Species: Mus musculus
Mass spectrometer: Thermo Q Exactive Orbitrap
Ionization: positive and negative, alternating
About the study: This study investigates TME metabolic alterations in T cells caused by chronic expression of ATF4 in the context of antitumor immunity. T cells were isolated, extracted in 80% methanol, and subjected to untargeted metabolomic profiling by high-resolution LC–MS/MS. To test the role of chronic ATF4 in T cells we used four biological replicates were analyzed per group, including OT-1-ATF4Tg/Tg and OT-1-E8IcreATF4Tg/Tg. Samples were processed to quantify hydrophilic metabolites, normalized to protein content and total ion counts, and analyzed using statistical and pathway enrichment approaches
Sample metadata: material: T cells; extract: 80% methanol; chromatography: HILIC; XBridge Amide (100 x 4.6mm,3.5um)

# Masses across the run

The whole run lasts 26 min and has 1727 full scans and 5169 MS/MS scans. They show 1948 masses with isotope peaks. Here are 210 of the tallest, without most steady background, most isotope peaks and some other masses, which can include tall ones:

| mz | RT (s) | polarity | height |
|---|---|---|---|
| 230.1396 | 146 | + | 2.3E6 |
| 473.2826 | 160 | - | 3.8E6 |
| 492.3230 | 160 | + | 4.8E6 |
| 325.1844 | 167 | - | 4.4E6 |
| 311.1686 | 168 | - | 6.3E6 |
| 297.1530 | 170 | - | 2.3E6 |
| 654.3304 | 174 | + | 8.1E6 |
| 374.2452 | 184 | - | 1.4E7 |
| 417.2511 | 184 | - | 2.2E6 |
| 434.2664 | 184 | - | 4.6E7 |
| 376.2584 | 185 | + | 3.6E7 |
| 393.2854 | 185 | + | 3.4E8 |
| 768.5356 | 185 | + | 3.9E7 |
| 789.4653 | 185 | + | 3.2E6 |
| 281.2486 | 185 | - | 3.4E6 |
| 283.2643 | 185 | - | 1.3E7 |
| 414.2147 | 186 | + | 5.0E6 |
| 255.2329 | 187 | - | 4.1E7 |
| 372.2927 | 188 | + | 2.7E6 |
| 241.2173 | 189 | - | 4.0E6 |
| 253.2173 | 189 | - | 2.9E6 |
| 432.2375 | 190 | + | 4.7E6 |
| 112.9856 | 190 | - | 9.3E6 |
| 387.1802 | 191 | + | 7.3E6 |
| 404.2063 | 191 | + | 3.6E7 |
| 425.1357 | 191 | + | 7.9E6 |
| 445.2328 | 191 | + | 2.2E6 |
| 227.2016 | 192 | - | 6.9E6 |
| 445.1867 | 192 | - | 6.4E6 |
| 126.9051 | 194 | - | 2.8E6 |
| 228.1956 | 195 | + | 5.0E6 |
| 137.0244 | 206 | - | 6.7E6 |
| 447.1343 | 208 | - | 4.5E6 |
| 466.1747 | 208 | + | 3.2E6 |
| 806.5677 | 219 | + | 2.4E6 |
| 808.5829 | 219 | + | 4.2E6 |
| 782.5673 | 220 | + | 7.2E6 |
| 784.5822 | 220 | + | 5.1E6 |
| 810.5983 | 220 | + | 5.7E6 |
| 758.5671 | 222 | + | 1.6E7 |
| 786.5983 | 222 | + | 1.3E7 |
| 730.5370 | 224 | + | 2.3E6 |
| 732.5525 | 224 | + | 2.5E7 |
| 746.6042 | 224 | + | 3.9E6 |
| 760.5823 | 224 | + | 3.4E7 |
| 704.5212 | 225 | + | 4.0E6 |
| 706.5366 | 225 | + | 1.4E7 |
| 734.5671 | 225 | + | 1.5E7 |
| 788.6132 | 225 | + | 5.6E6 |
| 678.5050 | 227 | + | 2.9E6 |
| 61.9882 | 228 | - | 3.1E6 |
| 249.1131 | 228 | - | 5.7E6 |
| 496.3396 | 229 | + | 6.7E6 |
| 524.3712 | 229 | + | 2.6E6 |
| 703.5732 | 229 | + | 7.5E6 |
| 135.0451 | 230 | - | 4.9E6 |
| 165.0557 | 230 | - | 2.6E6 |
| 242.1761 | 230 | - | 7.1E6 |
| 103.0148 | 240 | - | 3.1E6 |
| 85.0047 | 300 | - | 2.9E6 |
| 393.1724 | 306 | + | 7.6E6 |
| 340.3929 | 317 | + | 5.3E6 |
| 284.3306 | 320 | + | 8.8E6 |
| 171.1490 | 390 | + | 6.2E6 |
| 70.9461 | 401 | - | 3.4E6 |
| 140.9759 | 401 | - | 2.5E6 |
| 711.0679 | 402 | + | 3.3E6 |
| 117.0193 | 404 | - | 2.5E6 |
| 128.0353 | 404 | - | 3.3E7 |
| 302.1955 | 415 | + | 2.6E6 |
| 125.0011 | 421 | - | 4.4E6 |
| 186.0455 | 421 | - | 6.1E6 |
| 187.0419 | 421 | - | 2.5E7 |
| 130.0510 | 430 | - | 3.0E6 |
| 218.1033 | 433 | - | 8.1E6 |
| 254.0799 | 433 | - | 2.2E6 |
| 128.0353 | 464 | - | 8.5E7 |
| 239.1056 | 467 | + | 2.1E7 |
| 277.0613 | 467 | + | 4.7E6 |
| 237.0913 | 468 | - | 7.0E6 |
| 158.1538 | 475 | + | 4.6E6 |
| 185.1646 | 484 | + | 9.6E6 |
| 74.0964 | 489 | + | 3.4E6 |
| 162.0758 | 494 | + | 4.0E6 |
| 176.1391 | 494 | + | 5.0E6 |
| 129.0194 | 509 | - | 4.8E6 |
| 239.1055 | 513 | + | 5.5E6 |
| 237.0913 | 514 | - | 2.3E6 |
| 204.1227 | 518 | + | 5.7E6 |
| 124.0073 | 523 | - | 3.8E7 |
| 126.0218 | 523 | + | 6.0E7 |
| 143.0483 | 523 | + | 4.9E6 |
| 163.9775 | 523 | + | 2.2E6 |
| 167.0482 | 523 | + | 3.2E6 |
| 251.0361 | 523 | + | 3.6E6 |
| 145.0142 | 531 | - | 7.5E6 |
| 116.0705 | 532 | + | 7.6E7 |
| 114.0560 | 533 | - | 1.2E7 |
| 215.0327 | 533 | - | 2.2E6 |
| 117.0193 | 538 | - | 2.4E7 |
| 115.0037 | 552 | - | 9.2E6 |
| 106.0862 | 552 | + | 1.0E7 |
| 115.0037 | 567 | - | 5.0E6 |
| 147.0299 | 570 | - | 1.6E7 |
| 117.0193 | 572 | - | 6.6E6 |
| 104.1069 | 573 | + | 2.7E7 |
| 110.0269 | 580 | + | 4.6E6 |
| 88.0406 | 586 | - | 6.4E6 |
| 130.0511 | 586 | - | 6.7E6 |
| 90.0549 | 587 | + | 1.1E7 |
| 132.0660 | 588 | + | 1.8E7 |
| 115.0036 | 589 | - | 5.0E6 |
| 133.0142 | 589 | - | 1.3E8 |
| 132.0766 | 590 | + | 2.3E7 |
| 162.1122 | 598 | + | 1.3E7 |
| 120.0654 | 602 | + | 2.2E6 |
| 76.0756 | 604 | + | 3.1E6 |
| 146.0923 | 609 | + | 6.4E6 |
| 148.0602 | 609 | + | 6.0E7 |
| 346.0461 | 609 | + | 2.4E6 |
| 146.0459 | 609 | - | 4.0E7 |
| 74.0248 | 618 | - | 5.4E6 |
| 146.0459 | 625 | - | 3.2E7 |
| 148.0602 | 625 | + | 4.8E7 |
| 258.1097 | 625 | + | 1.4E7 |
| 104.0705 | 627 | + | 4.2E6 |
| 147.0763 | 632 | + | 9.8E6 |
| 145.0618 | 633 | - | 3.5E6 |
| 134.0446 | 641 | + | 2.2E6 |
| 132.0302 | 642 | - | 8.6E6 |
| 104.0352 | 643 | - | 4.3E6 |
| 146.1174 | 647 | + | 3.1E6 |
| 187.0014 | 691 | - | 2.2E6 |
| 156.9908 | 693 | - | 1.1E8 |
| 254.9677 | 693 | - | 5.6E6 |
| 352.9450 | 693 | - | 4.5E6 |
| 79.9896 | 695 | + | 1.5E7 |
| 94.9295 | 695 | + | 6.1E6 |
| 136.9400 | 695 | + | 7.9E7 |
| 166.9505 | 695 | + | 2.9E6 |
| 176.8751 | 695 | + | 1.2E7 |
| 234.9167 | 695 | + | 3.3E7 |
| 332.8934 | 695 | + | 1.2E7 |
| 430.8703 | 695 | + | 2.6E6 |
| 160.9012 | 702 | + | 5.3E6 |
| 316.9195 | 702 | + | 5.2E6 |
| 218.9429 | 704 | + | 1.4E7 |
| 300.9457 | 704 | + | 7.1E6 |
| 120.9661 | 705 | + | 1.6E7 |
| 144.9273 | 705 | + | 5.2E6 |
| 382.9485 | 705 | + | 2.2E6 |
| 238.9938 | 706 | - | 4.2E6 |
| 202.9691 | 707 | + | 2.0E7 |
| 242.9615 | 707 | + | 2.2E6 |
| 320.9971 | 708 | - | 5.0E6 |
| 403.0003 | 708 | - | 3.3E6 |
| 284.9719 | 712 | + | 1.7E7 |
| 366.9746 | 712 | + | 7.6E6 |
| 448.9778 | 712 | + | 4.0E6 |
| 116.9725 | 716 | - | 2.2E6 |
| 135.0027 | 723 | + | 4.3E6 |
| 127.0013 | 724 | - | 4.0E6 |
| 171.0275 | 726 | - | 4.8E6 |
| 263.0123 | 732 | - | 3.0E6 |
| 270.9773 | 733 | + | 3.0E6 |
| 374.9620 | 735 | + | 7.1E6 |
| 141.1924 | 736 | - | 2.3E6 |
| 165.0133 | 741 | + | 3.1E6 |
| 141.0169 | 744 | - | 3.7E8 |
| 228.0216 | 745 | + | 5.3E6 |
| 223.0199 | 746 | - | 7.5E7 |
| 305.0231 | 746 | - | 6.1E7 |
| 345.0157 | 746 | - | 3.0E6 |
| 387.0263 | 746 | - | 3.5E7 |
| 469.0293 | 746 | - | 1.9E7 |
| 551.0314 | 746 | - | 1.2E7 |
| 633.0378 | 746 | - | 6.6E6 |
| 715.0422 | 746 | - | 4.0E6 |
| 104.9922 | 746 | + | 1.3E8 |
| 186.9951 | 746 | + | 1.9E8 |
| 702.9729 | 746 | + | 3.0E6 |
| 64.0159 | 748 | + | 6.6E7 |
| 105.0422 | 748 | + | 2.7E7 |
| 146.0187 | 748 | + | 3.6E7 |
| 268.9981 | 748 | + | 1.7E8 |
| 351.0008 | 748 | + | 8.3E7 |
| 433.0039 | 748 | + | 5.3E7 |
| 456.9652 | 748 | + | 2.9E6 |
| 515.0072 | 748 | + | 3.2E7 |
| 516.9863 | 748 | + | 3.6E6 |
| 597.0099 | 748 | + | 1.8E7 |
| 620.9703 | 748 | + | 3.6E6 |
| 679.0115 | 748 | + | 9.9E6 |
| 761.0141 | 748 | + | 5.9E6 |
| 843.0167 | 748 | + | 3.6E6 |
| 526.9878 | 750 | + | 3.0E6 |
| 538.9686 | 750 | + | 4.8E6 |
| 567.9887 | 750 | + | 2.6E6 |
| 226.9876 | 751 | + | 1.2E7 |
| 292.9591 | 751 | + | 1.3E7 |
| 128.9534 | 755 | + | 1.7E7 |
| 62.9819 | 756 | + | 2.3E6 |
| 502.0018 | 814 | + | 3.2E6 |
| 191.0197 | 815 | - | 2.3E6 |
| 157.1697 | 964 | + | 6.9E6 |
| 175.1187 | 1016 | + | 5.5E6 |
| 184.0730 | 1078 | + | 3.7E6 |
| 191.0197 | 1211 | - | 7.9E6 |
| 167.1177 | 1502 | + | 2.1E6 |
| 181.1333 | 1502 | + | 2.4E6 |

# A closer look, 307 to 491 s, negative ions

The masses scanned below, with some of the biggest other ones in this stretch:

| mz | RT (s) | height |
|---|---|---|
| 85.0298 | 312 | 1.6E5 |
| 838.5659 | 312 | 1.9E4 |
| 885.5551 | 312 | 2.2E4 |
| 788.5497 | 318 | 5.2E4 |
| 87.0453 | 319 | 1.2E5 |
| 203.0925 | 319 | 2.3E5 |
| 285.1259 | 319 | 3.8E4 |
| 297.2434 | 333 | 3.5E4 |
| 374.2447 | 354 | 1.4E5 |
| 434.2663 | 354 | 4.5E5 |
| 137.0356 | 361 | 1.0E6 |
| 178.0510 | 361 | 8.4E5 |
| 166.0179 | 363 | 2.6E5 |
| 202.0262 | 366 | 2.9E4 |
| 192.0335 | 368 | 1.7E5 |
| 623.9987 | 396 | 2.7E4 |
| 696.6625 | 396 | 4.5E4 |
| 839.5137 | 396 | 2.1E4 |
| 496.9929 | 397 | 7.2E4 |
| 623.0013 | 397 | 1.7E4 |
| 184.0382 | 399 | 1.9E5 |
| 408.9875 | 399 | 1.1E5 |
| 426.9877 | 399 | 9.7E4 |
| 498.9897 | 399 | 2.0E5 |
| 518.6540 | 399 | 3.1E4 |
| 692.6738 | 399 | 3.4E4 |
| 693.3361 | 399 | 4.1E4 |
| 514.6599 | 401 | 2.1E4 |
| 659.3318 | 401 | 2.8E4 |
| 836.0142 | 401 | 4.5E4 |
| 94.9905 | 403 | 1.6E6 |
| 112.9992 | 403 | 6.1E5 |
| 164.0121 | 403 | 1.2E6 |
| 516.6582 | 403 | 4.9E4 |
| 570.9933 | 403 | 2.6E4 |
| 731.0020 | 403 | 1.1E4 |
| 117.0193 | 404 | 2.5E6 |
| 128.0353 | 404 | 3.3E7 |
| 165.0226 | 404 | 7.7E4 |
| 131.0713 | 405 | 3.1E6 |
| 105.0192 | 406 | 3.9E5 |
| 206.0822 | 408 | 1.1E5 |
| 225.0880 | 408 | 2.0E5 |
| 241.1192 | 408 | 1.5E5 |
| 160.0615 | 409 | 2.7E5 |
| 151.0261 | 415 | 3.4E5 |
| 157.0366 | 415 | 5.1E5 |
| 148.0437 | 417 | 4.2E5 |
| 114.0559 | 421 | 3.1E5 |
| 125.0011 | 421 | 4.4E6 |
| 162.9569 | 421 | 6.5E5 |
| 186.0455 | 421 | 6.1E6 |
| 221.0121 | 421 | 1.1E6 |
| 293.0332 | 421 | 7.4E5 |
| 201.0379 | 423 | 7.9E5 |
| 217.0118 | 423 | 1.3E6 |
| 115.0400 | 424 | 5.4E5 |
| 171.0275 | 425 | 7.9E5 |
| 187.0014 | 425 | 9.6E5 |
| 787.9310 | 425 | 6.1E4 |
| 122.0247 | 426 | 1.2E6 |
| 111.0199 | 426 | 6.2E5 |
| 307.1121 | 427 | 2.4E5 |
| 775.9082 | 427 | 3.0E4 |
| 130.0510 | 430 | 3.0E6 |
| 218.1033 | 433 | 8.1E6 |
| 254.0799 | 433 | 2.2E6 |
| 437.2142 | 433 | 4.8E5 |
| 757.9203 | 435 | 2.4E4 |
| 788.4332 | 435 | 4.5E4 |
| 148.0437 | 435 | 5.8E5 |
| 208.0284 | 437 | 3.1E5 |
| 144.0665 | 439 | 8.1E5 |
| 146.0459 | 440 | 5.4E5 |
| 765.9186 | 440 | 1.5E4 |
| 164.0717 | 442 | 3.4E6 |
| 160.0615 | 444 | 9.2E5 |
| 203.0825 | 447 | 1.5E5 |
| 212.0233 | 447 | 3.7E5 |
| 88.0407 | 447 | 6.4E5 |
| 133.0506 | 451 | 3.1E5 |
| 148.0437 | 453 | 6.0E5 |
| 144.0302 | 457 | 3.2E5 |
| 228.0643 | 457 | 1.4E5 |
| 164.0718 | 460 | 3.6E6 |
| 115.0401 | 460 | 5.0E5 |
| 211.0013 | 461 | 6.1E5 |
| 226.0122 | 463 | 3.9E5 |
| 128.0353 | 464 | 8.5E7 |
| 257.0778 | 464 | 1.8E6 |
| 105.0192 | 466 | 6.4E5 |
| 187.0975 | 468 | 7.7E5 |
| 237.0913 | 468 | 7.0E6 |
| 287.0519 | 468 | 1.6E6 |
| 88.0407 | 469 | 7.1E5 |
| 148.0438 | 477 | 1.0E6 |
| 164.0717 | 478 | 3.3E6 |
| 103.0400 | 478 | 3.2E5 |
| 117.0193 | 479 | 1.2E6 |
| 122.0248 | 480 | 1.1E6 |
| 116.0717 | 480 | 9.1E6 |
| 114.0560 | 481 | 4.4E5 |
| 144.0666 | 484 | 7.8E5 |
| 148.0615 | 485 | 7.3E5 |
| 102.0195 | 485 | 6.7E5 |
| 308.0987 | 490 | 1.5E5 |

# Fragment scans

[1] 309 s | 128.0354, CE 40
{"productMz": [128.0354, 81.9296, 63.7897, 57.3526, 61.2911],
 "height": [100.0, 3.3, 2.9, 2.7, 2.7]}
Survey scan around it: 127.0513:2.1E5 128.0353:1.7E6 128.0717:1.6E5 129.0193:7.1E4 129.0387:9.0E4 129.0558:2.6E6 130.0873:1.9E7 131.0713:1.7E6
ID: Ion formula probably C5H6NO3-. This scan alone may not settle the call.

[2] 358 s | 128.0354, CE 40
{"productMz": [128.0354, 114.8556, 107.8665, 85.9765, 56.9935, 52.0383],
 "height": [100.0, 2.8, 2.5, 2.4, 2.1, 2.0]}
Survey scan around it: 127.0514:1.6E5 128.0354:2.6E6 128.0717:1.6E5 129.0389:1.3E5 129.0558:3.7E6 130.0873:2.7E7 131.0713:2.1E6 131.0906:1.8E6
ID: Ion formula probably C5H6NO3-.

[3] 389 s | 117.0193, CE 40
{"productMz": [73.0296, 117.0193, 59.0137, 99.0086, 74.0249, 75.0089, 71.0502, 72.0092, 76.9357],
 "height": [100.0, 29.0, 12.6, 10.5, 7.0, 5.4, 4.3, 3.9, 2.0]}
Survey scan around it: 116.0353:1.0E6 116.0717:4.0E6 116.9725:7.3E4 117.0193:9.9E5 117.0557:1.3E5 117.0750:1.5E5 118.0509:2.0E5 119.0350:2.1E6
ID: [M-H]- of C4H6O4, probably Succinic acid, O=C(O)CCC(=O)O. Estimated probability 0.78.
Annotated peaks: 59.0137 = C2H3O2- acetate or sugar cross-ring ion; 73.0296 = C3H5O2- loss of CO2; 75.0089 = C2H3O3- loss of C2H2O; 99.0086 = C4H3O3- loss of H2O; 117.0193 = C4H5O4- (precursor)
Chance of each structure for C4H6O4 [M-H]-: Succinic acid, O=C(O)CCC(=O)O, p=0.78; not listed, p=0.22

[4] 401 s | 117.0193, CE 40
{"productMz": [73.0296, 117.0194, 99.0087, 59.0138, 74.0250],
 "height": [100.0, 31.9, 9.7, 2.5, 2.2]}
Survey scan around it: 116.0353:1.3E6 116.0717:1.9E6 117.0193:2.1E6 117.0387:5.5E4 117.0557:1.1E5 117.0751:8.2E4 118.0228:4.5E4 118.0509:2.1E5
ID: [M-H]- of C4H6O4, probably Succinic acid, O=C(O)CCC(=O)O. Estimated probability 0.78.
Annotated peaks: 73.0296 = C3H5O2- loss of CO2; 99.0087 = C4H3O3- loss of H2O; 117.0194 = C4H5O4- (precursor)
Chance of each structure for C4H6O4 [M-H]-: Succinic acid, O=C(O)CCC(=O)O, p=0.78; not listed, p=0.22

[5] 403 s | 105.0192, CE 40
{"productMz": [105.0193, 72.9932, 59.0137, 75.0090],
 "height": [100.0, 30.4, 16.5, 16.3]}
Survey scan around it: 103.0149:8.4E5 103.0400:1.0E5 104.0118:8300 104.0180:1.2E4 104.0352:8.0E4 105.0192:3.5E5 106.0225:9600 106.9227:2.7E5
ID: Composition C3H5O4-; not identified further. Estimated probability 1.00.
Annotated peaks: 59.0137 = C2H3O2- loss of CH2O2; 72.9932 = C2HO3- loss of CH4O; 75.0090 = C2H3O3- loss of CH2O; 105.0193 = C3H5O4- (precursor)

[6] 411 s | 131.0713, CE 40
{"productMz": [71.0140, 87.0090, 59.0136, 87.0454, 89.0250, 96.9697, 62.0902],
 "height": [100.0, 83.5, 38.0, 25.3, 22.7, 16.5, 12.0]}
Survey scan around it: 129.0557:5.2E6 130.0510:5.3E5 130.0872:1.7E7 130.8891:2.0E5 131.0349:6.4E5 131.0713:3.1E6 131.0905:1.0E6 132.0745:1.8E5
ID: C6H11O3-; most likely C6H12O3 as [M-H]-. No structure assigned. Estimated probability 0.87.
Annotated peaks: 59.0136 = C2H3O2- loss of C4H8O; 71.0140 = C3H3O2- loss of C3H8O; 87.0090 = C3H3O3- loss of C3H8; 87.0454 = C4H7O2- loss of C2H4O; 89.0250 = C3H5O3- loss of C3H6
Chance of each structure for C6H12O3 [M-H]-: CCOC(=O)CC(C)O, p=0.18; 1-hydroxy-3-propoxyacetone, CCCOCC(=O)CO, p=0.06; Isopropyl lactate, CC(C)OC(=O)C(C)O, p=0.05; not listed, p=0.71

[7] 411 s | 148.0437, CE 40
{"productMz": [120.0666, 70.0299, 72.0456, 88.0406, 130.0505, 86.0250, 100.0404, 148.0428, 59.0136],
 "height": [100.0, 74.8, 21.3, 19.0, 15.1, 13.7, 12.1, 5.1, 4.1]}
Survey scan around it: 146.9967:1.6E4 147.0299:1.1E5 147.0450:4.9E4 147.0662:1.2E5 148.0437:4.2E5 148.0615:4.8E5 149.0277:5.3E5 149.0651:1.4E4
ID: Composition C5H10NO2S-; not identified further. Estimated probability 0.94. The spectrum may be mixed.
Annotated peaks: 59.0136 = C2H3O2- loss of C3H7NS; 70.0299 = C3H4NO- loss of C2H6OS; 72.0456 = C3H6NO- loss of C2H4OS; 86.0250 = C3H4NO2- loss of C2H6S; 88.0406 = C3H6NO2- loss of C2H4S; 100.0404 = C4H6NO2- loss of CH4S; 148.0428 = C5H10NO2S- (precursor)

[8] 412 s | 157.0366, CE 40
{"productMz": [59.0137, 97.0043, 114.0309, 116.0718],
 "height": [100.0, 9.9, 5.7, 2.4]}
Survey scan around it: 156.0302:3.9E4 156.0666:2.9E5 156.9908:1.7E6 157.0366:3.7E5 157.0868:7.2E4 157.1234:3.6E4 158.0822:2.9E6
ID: C4H5N4O3-; most likely C4H6N4O3 as [M-H]-. No structure assigned. Estimated probability 0.94.
Annotated peaks: 59.0137 = C2H3O2- loss of C2H2N4O; 97.0043 = C3HN2O2- loss of CH4N2O; 114.0309 = C3H4N3O2- loss of HNCO
Chance of each structure for C4H6N4O3 [M-H]-: Allantoin, NC(=O)NC1N=C(O)N=C1O, p=0.48; 6-amino-5-hydroxyimino-1,3-diazinane-2,4-dione, NC1NC(=O)NC(=O)C1=NO, p=0.03; not listed, p=0.49

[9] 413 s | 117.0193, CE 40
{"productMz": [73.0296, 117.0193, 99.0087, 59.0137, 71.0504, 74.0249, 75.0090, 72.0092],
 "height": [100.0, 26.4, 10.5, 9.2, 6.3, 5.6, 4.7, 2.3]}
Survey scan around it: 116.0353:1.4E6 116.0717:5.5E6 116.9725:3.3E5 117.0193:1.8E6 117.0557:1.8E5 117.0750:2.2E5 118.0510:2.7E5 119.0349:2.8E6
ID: [M-H]- of C4H6O4, probably Succinic acid, O=C(O)CCC(=O)O. Estimated probability 0.78.
Annotated peaks: 59.0137 = C2H3O2- acetate or sugar cross-ring ion; 73.0296 = C3H5O2- loss of CO2; 75.0090 = C2H3O3- loss of C2H2O; 99.0087 = C4H3O3- loss of H2O; 117.0193 = C4H5O4- (precursor)
Chance of each structure for C4H6O4 [M-H]-: Succinic acid, O=C(O)CCC(=O)O, p=0.78; not listed, p=0.22

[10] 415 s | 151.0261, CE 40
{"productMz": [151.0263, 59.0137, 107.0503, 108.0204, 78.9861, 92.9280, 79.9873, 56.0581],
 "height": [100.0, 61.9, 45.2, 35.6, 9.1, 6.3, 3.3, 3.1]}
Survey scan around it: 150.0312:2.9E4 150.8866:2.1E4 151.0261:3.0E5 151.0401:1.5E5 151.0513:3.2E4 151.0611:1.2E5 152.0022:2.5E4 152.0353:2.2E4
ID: Ion formula probably C5H3N4O2-. The spectrum may be mixed.

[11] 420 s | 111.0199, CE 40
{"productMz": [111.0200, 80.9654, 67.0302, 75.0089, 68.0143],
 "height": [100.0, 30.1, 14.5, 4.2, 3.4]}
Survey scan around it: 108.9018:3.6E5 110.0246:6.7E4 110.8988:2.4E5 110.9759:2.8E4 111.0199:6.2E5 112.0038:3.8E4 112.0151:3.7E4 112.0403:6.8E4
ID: Composition C4H3N2O2-; not identified further.

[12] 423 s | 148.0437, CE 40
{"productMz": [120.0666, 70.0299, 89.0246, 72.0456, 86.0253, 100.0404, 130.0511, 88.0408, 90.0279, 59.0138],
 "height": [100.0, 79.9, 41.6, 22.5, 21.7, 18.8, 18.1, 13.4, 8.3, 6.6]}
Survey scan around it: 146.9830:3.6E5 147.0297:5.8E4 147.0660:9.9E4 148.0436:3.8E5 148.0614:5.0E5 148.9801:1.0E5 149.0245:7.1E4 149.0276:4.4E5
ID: Ion formula probably C5H10NO2S-. The spectrum may be mixed.

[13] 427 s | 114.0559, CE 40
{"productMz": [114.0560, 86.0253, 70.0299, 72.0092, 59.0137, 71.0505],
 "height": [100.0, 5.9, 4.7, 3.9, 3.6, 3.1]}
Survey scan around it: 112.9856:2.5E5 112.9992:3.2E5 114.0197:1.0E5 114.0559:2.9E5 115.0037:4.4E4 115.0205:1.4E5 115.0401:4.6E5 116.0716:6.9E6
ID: C5H8NO2-; most likely C5H9NO2 as [M-H]-. No structure assigned. Estimated probability 0.89.
Annotated peaks: 59.0137 = C2H3O2- loss of C3H5N; 70.0299 = C3H4NO- loss of C2H4O; 71.0505 = C4H7O- loss of HNCO; 72.0092 = C2H2NO2- loss of C3H6; 86.0253 = C3H4NO2- loss of C2H4; 114.0560 = C5H8NO2- (precursor)
Chance of each structure for C5H9NO2 [M-H]-: 2-oxopentanamide, CCCC(=O)C(N)=O, p=0.09; Pleurocybellaziridin, CC1(C)NC1C(=O)O, p=0.06; 4-isocyanatobutan-2-ol, CC(O)CCN=C=O (in silico), p=0.04; not listed, p=0.81

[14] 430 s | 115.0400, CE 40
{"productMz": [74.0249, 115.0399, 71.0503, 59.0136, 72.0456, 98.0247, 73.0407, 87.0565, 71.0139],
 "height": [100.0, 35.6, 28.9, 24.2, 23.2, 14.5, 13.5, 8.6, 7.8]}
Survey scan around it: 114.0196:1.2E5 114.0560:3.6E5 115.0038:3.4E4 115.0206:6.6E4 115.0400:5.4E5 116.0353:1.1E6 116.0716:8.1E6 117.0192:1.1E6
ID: C5H7O3-; most likely C5H8O3 as [M-H]-. No structure assigned. Much of the strong signal is not assigned to this ion.

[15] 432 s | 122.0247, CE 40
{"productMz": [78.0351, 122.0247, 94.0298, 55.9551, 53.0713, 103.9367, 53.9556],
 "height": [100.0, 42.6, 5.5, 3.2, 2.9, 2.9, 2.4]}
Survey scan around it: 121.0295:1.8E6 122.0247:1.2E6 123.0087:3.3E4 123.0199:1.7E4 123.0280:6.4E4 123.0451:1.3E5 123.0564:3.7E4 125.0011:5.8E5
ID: [M-H]- of C6H5NO2; best candidate, uncertain: nicotinic acid, O=C(O)c1cccnc1. Estimated probability 0.52.
Annotated peaks: 78.0351 = C5H4N- loss of CO2; 94.0298 = C5H4NO- loss of CO; 122.0247 = C6H4NO2- (precursor)
Chance of each structure for C6H5NO2 [M-H]-: nicotinic acid, O=C(O)c1cccnc1, p=0.52; Isonicotinic acid, O=C(O)c1ccncc1, p=0.08; not listed, p=0.40

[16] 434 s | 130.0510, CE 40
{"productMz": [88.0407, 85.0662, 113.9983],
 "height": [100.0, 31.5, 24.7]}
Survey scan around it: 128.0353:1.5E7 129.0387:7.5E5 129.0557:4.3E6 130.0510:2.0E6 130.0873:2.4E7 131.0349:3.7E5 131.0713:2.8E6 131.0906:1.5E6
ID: Composition C5H8NO3-; not identified further. Estimated probability 0.91.
Annotated peaks: 88.0407 = C3H6NO2- loss of C2H2O

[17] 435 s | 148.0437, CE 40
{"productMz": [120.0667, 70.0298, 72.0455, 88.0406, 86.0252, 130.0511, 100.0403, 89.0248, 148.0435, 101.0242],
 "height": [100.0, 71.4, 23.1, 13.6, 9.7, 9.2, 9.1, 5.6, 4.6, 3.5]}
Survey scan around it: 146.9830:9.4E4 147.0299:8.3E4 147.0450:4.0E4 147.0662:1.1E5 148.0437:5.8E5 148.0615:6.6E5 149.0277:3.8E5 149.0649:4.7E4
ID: Composition C5H10NO2S-; not identified further. Estimated probability 0.94. The spectrum may be mixed.
Annotated peaks: 70.0298 = C3H4NO- loss of C2H6OS; 72.0455 = C3H6NO- loss of C2H4OS; 86.0252 = C3H4NO2- loss of C2H6S; 88.0406 = C3H6NO2- loss of C2H4S; 100.0403 = C4H6NO2- loss of CH4S; 148.0435 = C5H10NO2S- (precursor)

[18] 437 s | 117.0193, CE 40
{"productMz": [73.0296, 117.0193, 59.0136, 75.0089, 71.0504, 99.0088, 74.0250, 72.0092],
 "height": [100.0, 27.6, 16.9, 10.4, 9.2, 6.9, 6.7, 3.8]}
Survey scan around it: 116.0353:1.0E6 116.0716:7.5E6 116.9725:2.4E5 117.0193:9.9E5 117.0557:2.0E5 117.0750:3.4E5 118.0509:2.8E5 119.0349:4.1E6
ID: [M-H]- of C4H6O4, probably Succinic acid, O=C(O)CCC(=O)O. Estimated probability 0.77.
Annotated peaks: 59.0136 = C2H3O2- acetate or sugar cross-ring ion; 73.0296 = C3H5O2- loss of CO2; 75.0089 = C2H3O3- loss of C2H2O; 99.0088 = C4H3O3- loss of H2O; 117.0193 = C4H5O4- (precursor)
Chance of each structure for C4H6O4 [M-H]-: Succinic acid, O=C(O)CCC(=O)O, p=0.77; not listed, p=0.23

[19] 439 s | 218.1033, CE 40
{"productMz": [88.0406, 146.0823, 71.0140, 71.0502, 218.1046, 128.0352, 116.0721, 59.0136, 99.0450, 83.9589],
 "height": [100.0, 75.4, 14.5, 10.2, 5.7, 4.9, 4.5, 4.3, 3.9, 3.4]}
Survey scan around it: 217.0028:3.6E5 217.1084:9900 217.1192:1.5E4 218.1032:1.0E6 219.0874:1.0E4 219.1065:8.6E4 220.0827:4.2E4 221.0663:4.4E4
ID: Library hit: pantothenic acid; C9H17NO5; [M-H]-; CC(C)(CO)C(O)C(=O)NCCC(=O)O.
Annotated peaks: 59.0136 = C2H3O2- acetate or sugar cross-ring ion; 71.0140 = C3H3O2-; 71.0502 = C4H7O-; 88.0406 = C3H6NO2-; 99.0450 = C5H7O2-; 116.0721 = C5H10NO2-; 146.0823 = C6H12NO3- loss of C3H4O2; 218.1046 = C9H16NO5- (precursor)

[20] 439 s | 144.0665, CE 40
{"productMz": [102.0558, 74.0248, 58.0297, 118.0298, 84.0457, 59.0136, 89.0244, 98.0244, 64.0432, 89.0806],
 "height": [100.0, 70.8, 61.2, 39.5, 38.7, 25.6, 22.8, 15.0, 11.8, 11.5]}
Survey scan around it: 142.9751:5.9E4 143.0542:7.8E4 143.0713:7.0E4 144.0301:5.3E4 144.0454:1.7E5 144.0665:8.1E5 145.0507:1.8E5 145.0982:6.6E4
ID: Composition C6H10NO3-; not identified further. Estimated probability 1.00.
Annotated peaks: 58.0297 = C2H4NO- loss of C4H6O2; 59.0136 = C2H3O2- loss of C4H7NO; 74.0248 = C2H4NO2- loss of C4H6O; 84.0457 = C4H6NO- loss of C2H4O2; 89.0244 = C3H5O3- loss of C3H5N; 98.0244 = C4H4NO2- loss of C2H6O; 102.0558 = C4H8NO2- loss of C2H2O

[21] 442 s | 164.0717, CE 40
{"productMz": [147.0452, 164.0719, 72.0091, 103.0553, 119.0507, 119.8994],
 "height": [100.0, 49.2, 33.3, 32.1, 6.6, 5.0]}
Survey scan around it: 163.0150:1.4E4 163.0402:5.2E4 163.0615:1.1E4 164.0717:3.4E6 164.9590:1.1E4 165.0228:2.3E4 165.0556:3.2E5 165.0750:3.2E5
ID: [M-H]- of C9H11NO2, probably Phenylalanine, NC(Cc1ccccc1)C(=O)O. Estimated probability 0.73.
Annotated peaks: 72.0091 = C2H2NO2- loss of C7H8; 103.0553 = C8H7- loss of CH3NO2; 119.0507 = C8H7O- loss of CH3NO; 147.0452 = C9H7O2- loss of NH3; 164.0719 = C9H10NO2- (precursor)
Chance of each structure for C9H11NO2 [M-H]-: Phenylalanine, NC(Cc1ccccc1)C(=O)O, p=0.73; not listed, p=0.27

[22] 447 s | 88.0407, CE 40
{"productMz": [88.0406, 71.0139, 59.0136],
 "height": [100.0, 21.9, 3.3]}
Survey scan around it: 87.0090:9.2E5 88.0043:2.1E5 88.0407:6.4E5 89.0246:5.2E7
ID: Tentatively Alanine, CC(N)C(=O)O or a related isomer (C3H7NO2, [M-H]-). Estimated probability 0.53.
Annotated peaks: 59.0136 = C2H3O2- loss of CH3N; 71.0139 = C3H3O2- loss of NH3; 88.0406 = C3H6NO2- (precursor)
Chance of each structure for C3H7NO2 [M-H]-: Alanine, CC(N)C(=O)O, p=0.41; beta-Alanine, NCCC(=O)O, p=0.06; not listed, p=0.53

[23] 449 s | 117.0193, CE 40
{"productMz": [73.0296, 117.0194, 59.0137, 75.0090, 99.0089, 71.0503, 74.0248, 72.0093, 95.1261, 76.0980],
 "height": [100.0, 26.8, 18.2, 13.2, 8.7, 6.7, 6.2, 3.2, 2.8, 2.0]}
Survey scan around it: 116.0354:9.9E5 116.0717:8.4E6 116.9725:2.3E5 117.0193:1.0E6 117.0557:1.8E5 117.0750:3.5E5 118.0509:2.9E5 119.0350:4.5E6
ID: [M-H]- of C4H6O4, probably Succinic acid, O=C(O)CCC(=O)O. Estimated probability 0.77.
Annotated peaks: 59.0137 = C2H3O2- acetate or sugar cross-ring ion; 73.0296 = C3H5O2- loss of CO2; 75.0090 = C2H3O3- loss of C2H2O; 99.0089 = C4H3O3- loss of H2O; 117.0194 = C4H5O4- (precursor)
Chance of each structure for C4H6O4 [M-H]-: Succinic acid, O=C(O)CCC(=O)O, p=0.77; not listed, p=0.23

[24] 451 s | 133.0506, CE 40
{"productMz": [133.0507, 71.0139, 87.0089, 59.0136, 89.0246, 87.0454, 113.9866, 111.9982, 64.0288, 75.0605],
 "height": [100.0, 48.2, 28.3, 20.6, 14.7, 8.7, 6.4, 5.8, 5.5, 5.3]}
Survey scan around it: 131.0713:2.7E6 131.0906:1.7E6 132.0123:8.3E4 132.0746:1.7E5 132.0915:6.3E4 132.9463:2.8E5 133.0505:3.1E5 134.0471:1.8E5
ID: Composition C5H9O4-; not identified further. Estimated probability 0.99.
Annotated peaks: 59.0136 = C2H3O2- loss of C3H6O2; 71.0139 = C3H3O2- loss of C2H6O2; 87.0089 = C3H3O3- loss of C2H6O; 87.0454 = C4H7O2- loss of CH2O2; 89.0246 = C3H5O3- loss of C2H4O; 133.0507 = C5H9O4- (precursor)

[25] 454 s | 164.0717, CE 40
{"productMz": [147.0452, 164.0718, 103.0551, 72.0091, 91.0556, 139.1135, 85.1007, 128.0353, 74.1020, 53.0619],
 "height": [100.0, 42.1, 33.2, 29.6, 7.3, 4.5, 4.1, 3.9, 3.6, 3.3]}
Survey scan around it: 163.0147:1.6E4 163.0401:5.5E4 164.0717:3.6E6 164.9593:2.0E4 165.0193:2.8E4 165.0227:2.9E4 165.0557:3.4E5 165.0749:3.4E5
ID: [M-H]- of C9H11NO2, probably Phenylalanine, NC(Cc1ccccc1)C(=O)O. Estimated probability 0.73.
Annotated peaks: 72.0091 = C2H2NO2- loss of C7H8; 91.0556 = C7H7- loss of C2H3NO2; 103.0551 = C8H7- loss of CH3NO2; 147.0452 = C9H7O2- loss of NH3; 164.0718 = C9H10NO2- (precursor)
Chance of each structure for C9H11NO2 [M-H]-: Phenylalanine, NC(Cc1ccccc1)C(=O)O, p=0.73; not listed, p=0.27

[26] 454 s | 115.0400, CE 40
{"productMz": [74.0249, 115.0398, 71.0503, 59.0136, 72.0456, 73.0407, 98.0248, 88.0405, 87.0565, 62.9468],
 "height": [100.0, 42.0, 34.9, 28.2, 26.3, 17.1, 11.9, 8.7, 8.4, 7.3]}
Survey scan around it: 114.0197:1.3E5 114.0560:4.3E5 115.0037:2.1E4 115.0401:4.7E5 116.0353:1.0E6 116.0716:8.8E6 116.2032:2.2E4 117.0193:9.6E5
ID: C5H7O3-; most likely C5H8O3 as [M-H]-. No structure assigned. Much of the strong signal is not assigned to this ion.

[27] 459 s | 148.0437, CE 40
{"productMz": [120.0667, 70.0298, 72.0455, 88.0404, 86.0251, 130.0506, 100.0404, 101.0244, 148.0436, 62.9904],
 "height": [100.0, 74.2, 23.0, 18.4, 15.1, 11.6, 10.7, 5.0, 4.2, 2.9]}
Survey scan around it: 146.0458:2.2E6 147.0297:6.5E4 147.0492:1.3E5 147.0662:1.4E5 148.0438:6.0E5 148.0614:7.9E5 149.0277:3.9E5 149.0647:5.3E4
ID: Composition C5H10NO2S-; not identified further. Estimated probability 0.94. The spectrum may be mixed.
Annotated peaks: 70.0298 = C3H4NO- loss of C2H6OS; 72.0455 = C3H6NO- loss of C2H4OS; 86.0251 = C3H4NO2- loss of C2H6S; 88.0404 = C3H6NO2- loss of C2H4S; 100.0404 = C4H6NO2- loss of CH4S; 148.0436 = C5H10NO2S- (precursor)

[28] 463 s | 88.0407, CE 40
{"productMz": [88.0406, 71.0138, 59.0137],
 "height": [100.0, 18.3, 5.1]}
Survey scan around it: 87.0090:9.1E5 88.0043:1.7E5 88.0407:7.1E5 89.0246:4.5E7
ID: Tentatively Alanine, CC(N)C(=O)O or a related isomer (C3H7NO2, [M-H]-). Estimated probability 0.53. Class: Carboxylic acids and derivatives.
Annotated peaks: 59.0137 = C2H3O2- loss of CH3N; 71.0138 = C3H3O2- loss of NH3; 88.0406 = C3H6NO2- (precursor)
Chance of each structure for C3H7NO2 [M-H]-: Alanine, CC(N)C(=O)O, p=0.41; beta-Alanine, NCCC(=O)O, p=0.06; not listed, p=0.53

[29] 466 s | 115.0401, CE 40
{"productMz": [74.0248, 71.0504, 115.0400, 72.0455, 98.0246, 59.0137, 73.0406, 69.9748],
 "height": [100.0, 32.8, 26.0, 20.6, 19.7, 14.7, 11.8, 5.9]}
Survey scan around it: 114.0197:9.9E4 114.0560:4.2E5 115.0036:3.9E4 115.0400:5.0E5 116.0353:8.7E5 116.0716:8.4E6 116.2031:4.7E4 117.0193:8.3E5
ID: C5H7O3-; most likely C5H8O3 as [M-H]-. No structure assigned. Much of the strong signal is not assigned to this ion.

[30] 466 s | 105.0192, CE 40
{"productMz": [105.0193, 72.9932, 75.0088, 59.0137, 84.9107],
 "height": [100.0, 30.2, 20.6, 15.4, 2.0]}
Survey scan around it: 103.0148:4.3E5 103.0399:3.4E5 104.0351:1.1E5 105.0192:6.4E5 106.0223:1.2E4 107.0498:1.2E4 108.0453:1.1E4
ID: Composition C3H5O4-; not identified further. Estimated probability 1.00.
Annotated peaks: 59.0137 = C2H3O2- loss of CH2O2; 72.9932 = C2HO3- loss of CH4O; 75.0088 = C2H3O3- loss of CH2O; 105.0193 = C3H5O4- (precursor)

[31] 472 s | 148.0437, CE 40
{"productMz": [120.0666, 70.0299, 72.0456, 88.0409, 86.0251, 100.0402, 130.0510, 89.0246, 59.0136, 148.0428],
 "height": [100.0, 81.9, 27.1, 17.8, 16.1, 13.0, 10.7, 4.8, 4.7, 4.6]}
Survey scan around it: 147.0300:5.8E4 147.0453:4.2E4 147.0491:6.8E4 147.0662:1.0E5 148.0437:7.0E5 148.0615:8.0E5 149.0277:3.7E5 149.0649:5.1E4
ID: Composition C5H10NO2S-; not identified further. Estimated probability 0.94. The spectrum may be mixed.
Annotated peaks: 59.0136 = C2H3O2- loss of C3H7NS; 70.0299 = C3H4NO- loss of C2H6OS; 72.0456 = C3H6NO- loss of C2H4OS; 86.0251 = C3H4NO2- loss of C2H6S; 88.0409 = C3H6NO2- loss of C2H4S; 100.0402 = C4H6NO2- loss of CH4S; 148.0428 = C5H10NO2S- (precursor)

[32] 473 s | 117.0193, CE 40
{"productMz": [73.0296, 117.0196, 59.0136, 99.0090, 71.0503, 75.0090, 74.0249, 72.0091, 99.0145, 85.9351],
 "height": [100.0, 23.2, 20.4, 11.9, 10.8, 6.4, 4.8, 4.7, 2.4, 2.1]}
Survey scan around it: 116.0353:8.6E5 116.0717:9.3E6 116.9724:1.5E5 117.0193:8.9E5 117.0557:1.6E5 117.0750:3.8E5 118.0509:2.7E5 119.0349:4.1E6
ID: [M-H]- of C4H6O4, probably Succinic acid, O=C(O)CCC(=O)O. Estimated probability 0.77.
Annotated peaks: 59.0136 = C2H3O2- acetate or sugar cross-ring ion; 73.0296 = C3H5O2- loss of CO2; 75.0090 = C2H3O3- loss of C2H2O; 99.0090 = C4H3O3- loss of H2O; 117.0196 = C4H5O4- (precursor)
Chance of each structure for C4H6O4 [M-H]-: Succinic acid, O=C(O)CCC(=O)O, p=0.77; not listed, p=0.23

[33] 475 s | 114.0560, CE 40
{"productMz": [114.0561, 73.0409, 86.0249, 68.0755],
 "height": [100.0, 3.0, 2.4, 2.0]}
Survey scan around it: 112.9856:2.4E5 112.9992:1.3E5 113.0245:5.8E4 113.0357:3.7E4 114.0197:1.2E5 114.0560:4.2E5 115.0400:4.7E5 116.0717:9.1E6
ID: C5H8NO2-; most likely C5H9NO2 as [M-H]-. No structure assigned.

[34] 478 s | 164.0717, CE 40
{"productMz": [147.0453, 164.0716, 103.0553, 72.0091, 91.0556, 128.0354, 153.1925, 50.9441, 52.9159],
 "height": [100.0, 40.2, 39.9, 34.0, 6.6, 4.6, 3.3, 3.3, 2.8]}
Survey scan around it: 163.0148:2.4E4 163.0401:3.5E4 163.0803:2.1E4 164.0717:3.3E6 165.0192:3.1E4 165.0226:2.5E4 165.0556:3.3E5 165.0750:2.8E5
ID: [M-H]- of C9H11NO2, probably Phenylalanine, NC(Cc1ccccc1)C(=O)O. Estimated probability 0.73. Class: Carboxylic acids and derivatives.
Annotated peaks: 72.0091 = C2H2NO2- loss of C7H8; 91.0556 = C7H7- loss of C2H3NO2; 103.0553 = C8H7- loss of CH3NO2; 147.0453 = C9H7O2- loss of NH3; 164.0716 = C9H10NO2- (precursor)
Chance of each structure for C9H11NO2 [M-H]-: Phenylalanine, NC(Cc1ccccc1)C(=O)O, p=0.73; not listed, p=0.27

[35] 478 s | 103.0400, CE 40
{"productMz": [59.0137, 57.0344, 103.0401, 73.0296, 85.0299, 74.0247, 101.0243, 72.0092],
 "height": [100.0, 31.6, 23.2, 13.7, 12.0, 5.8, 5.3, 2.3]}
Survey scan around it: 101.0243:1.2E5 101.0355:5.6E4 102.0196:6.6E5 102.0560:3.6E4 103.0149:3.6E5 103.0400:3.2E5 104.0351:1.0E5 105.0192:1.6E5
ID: Composition C4H7O3-; not identified further. Estimated probability 1.00.
Annotated peaks: 57.0344 = C3H5O- loss of CH2O2; 59.0137 = C2H3O2- loss of C2H4O; 73.0296 = C3H5O2- loss of CH2O; 85.0299 = C4H5O2- loss of H2O; 103.0401 = C4H7O3- (precursor)

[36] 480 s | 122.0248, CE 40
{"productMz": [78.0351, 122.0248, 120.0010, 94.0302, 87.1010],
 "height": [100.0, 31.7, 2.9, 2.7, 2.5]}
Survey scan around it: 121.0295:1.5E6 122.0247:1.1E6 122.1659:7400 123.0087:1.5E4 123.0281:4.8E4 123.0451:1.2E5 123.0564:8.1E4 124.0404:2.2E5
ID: C6H4NO2-; most likely C6H5NO2 as [M-H]-. No structure assigned. Estimated probability 0.92.
Annotated peaks: 78.0351 = C5H4N- loss of CO2; 122.0248 = C6H4NO2- (precursor)

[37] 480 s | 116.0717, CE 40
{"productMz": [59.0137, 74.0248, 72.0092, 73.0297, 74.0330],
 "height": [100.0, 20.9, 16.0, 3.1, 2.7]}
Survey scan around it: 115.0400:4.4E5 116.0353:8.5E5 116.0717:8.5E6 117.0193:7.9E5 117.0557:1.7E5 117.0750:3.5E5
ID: Composition C5H10NO2-; not identified further. Estimated probability 1.00.
Annotated peaks: 59.0137 = C2H3O2- loss of C3H7N; 72.0092 = C2H2NO2- loss of C3H8; 74.0248 = C2H4NO2- loss of C3H6

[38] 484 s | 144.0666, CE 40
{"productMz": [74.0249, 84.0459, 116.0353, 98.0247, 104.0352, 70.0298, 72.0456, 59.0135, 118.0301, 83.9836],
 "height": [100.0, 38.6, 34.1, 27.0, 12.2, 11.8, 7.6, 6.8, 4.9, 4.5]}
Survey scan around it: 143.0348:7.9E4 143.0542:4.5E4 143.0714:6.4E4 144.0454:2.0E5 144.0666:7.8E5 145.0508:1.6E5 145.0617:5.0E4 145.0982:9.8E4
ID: Composition C6H10NO3-; not identified further. Estimated probability 1.00.
Annotated peaks: 59.0135 = C2H3O2- loss of C4H7NO; 70.0298 = C3H4NO- loss of C3H6O2; 72.0456 = C3H6NO- loss of C3H4O2; 74.0249 = C2H4NO2- loss of C4H6O; 84.0459 = C4H6NO- loss of C2H4O2; 98.0247 = C4H4NO2- loss of C2H6O; 104.0352 = C3H6NO3- loss of C3H4; 116.0353 = C4H6NO3- loss of C2H4

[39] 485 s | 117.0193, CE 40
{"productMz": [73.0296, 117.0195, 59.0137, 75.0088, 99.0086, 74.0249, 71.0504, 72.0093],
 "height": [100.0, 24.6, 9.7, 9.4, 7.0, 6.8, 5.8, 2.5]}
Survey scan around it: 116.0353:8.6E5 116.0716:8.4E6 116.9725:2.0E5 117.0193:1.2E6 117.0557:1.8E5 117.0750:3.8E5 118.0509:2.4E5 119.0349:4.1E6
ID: [M-H]- of C4H6O4, probably Succinic acid, O=C(O)CCC(=O)O. Estimated probability 0.78.
Annotated peaks: 59.0137 = C2H3O2- acetate or sugar cross-ring ion; 73.0296 = C3H5O2- loss of CO2; 75.0088 = C2H3O3- loss of C2H2O; 99.0086 = C4H3O3- loss of H2O; 117.0195 = C4H5O4- (precursor)
Chance of each structure for C4H6O4 [M-H]-: Succinic acid, O=C(O)CCC(=O)O, p=0.78; not listed, p=0.22

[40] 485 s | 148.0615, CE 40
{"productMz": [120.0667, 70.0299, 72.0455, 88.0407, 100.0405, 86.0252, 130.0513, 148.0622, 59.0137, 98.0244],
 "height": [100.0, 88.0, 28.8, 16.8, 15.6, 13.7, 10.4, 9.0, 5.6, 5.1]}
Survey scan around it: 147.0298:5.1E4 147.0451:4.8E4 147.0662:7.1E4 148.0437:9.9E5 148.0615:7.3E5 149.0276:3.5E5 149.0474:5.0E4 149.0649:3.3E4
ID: Composition C5H10NO4-; not identified further. Estimated probability 1.00.
Annotated peaks: 59.0137 = C2H3O2- loss of C3H7NO2; 70.0299 = C3H4NO- loss of C2H6O3; 72.0455 = C3H6NO- loss of C2H4O3; 86.0252 = C3H4NO2- loss of C2H6O2; 88.0407 = C3H6NO2- loss of C2H4O2; 98.0244 = C4H4NO2-; 100.0405 = C4H6NO2- loss of CH4O2; 120.0667 = C4H10NO3- loss of CO; 130.0513 = C5H8NO3- loss of H2O; 148.0622 = C5H10NO4- (precursor)

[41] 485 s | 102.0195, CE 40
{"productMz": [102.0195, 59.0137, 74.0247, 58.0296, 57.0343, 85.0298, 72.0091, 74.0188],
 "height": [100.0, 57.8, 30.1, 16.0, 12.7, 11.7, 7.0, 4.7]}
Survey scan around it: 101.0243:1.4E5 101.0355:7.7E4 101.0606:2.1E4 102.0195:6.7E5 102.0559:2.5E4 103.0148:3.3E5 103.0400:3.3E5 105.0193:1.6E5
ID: [M-H]- of C3H5NO3; best candidate, uncertain: N-formylglycine, O=CNCC(=O)O. Estimated probability 0.69.
Annotated peaks: 58.0296 = C2H4NO- loss of CO2; 59.0137 = C2H3O2- loss of HNCO; 72.0091 = C2H2NO2- loss of CH2O; 74.0247 = C2H4NO2- loss of CO; 102.0195 = C3H4NO3- (precursor)
Chance of each structure for C3H5NO3 [M-H]-: N-formylglycine, O=CNCC(=O)O, p=0.69; not listed, p=0.31

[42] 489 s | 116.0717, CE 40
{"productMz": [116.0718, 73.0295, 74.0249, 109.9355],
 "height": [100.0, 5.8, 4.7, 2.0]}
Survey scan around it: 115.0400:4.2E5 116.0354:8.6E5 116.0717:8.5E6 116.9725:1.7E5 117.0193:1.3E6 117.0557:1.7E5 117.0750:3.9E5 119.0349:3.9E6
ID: Composition C5H10NO2-; not identified further. Estimated probability 0.98.
Annotated peaks: 73.0295 = C3H5O2- loss of C2H5N; 74.0249 = C2H4NO2- loss of C3H6; 116.0718 = C5H10NO2- (precursor)

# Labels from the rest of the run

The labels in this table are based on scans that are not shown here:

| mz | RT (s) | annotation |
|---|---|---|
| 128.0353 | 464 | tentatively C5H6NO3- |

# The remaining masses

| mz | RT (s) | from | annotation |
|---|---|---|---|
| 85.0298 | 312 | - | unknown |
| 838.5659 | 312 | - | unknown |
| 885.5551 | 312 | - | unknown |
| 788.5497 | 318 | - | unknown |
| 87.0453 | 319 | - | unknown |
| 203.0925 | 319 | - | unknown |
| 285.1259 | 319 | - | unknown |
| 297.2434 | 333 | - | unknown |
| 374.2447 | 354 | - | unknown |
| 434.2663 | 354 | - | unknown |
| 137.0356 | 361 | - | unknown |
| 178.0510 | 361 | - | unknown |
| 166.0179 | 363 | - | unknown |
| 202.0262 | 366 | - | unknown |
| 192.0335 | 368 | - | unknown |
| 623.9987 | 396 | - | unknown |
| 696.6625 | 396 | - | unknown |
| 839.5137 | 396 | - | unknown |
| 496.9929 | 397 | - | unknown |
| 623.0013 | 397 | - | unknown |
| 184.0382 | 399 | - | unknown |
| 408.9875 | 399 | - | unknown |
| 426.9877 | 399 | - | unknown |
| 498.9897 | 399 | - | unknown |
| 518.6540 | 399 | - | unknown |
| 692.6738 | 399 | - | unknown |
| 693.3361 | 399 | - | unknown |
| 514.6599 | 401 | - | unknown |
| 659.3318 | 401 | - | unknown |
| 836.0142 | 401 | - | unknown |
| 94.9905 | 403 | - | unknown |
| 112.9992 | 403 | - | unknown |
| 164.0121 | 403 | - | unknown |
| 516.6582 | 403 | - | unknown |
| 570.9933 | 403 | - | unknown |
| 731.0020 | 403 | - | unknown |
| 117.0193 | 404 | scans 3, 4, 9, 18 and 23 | likely Succinic acid, C4H6O4 [M-H]- |
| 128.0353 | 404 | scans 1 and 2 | tentatively C5H6NO3- |
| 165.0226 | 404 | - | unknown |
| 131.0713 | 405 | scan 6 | probably C6H12O3 [M-H]- |
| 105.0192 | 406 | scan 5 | C3H5O4- |
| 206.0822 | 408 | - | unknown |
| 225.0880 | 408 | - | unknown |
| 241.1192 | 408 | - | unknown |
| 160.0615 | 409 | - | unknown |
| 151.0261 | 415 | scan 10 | tentatively C5H3N4O2- (the spectrum may be mixed) |
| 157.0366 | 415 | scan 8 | probably C4H6N4O3 [M-H]- |
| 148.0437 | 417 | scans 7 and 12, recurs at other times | C5H10NO2S- (the spectrum may be mixed) (perhaps background, or a peak's tail) |
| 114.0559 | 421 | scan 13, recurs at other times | probably C5H9NO2 [M-H]- (perhaps background, or a peak's tail) |
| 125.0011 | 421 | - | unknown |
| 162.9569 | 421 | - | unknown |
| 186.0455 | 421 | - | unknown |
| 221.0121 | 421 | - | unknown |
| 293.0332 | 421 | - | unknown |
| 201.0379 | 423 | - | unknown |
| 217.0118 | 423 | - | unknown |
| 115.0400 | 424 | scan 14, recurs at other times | probably C5H8O3 [M-H]- (the spectrum may be mixed) (perhaps background, or a peak's tail) |
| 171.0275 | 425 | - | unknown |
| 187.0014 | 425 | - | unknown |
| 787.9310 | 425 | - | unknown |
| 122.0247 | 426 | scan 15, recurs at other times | tentatively nicotinic acid, C6H5NO2 [M-H]- (perhaps background, or a peak's tail) |
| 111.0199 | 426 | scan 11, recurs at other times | probably C4H3N2O2- (perhaps background, or a peak's tail) |
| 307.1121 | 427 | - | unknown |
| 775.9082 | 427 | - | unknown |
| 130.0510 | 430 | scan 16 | C5H8NO3- |
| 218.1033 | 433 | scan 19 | putatively pantothenic acid, C9H17NO5 [M-H]- |
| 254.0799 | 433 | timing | probably [M+Cl]- of the molecule that gives 218.1033 (putatively pantothenic acid) |
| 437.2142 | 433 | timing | probably [2M-H]- of the molecule that gives 218.1033 (putatively pantothenic acid) |
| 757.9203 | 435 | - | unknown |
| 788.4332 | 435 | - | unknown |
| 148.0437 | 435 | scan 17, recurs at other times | C5H10NO2S- (the spectrum may be mixed) (perhaps background, or a peak's tail) |
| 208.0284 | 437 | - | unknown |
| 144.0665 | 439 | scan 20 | C6H10NO3- |
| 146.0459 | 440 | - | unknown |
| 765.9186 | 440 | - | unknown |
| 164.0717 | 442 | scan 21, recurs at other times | likely Phenylalanine, C9H11NO2 [M-H]- (perhaps background, or a peak's tail) |
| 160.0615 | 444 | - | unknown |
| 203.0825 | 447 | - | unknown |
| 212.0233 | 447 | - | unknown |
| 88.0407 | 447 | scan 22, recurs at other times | tentatively Alanine or an isomer, C3H7NO2 [M-H]- (perhaps background, or a peak's tail) |
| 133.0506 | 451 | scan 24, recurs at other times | C5H9O4- (perhaps background, or a peak's tail) |
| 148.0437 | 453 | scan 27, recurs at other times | C5H10NO2S- (the spectrum may be mixed) (perhaps background, or a peak's tail) |
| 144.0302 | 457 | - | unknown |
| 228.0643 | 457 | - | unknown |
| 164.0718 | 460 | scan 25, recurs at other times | likely Phenylalanine, C9H11NO2 [M-H]- (perhaps background, or a peak's tail) |
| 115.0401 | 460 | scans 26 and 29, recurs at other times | probably C5H8O3 [M-H]- (the spectrum may be mixed) (perhaps background, or a peak's tail) |
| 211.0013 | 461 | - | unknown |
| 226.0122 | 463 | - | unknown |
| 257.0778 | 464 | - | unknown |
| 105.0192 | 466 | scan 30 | C3H5O4- |
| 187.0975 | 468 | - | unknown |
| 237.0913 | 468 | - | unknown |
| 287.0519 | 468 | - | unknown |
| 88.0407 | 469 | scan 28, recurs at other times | tentatively Alanine or an isomer, C3H7NO2 [M-H]- (perhaps background, or a peak's tail) |
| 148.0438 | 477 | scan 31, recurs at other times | C5H10NO2S- (the spectrum may be mixed) (perhaps background, or a peak's tail) |
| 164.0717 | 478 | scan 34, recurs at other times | likely Phenylalanine, C9H11NO2 [M-H]- (perhaps background, or a peak's tail) |
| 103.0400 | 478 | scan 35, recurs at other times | C4H7O3- (perhaps background, or a peak's tail) |
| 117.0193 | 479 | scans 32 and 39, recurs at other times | likely Succinic acid, C4H6O4 [M-H]- (perhaps background, or a peak's tail) |
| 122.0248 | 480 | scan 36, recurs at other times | probably C6H5NO2 [M-H]- (perhaps background, or a peak's tail) |
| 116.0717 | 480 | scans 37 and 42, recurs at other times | C5H10NO2- (perhaps background, or a peak's tail) |
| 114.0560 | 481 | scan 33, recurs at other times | probably C5H9NO2 [M-H]- (perhaps background, or a peak's tail) |
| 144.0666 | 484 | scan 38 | C6H10NO3- |
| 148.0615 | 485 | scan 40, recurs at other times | C5H10NO4- (perhaps background, or a peak's tail) |
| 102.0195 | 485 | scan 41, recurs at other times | tentatively N-formylglycine, C3H5NO3 [M-H]- (perhaps background, or a peak's tail) |
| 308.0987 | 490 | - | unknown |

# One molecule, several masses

- At 433 s, 3 masses probably come from one molecule, putatively pantothenic acid (C9H17NO5): 218.1033 [M-H]-, 254.0799 [M+Cl]- and 437.2142 [2M-H]-.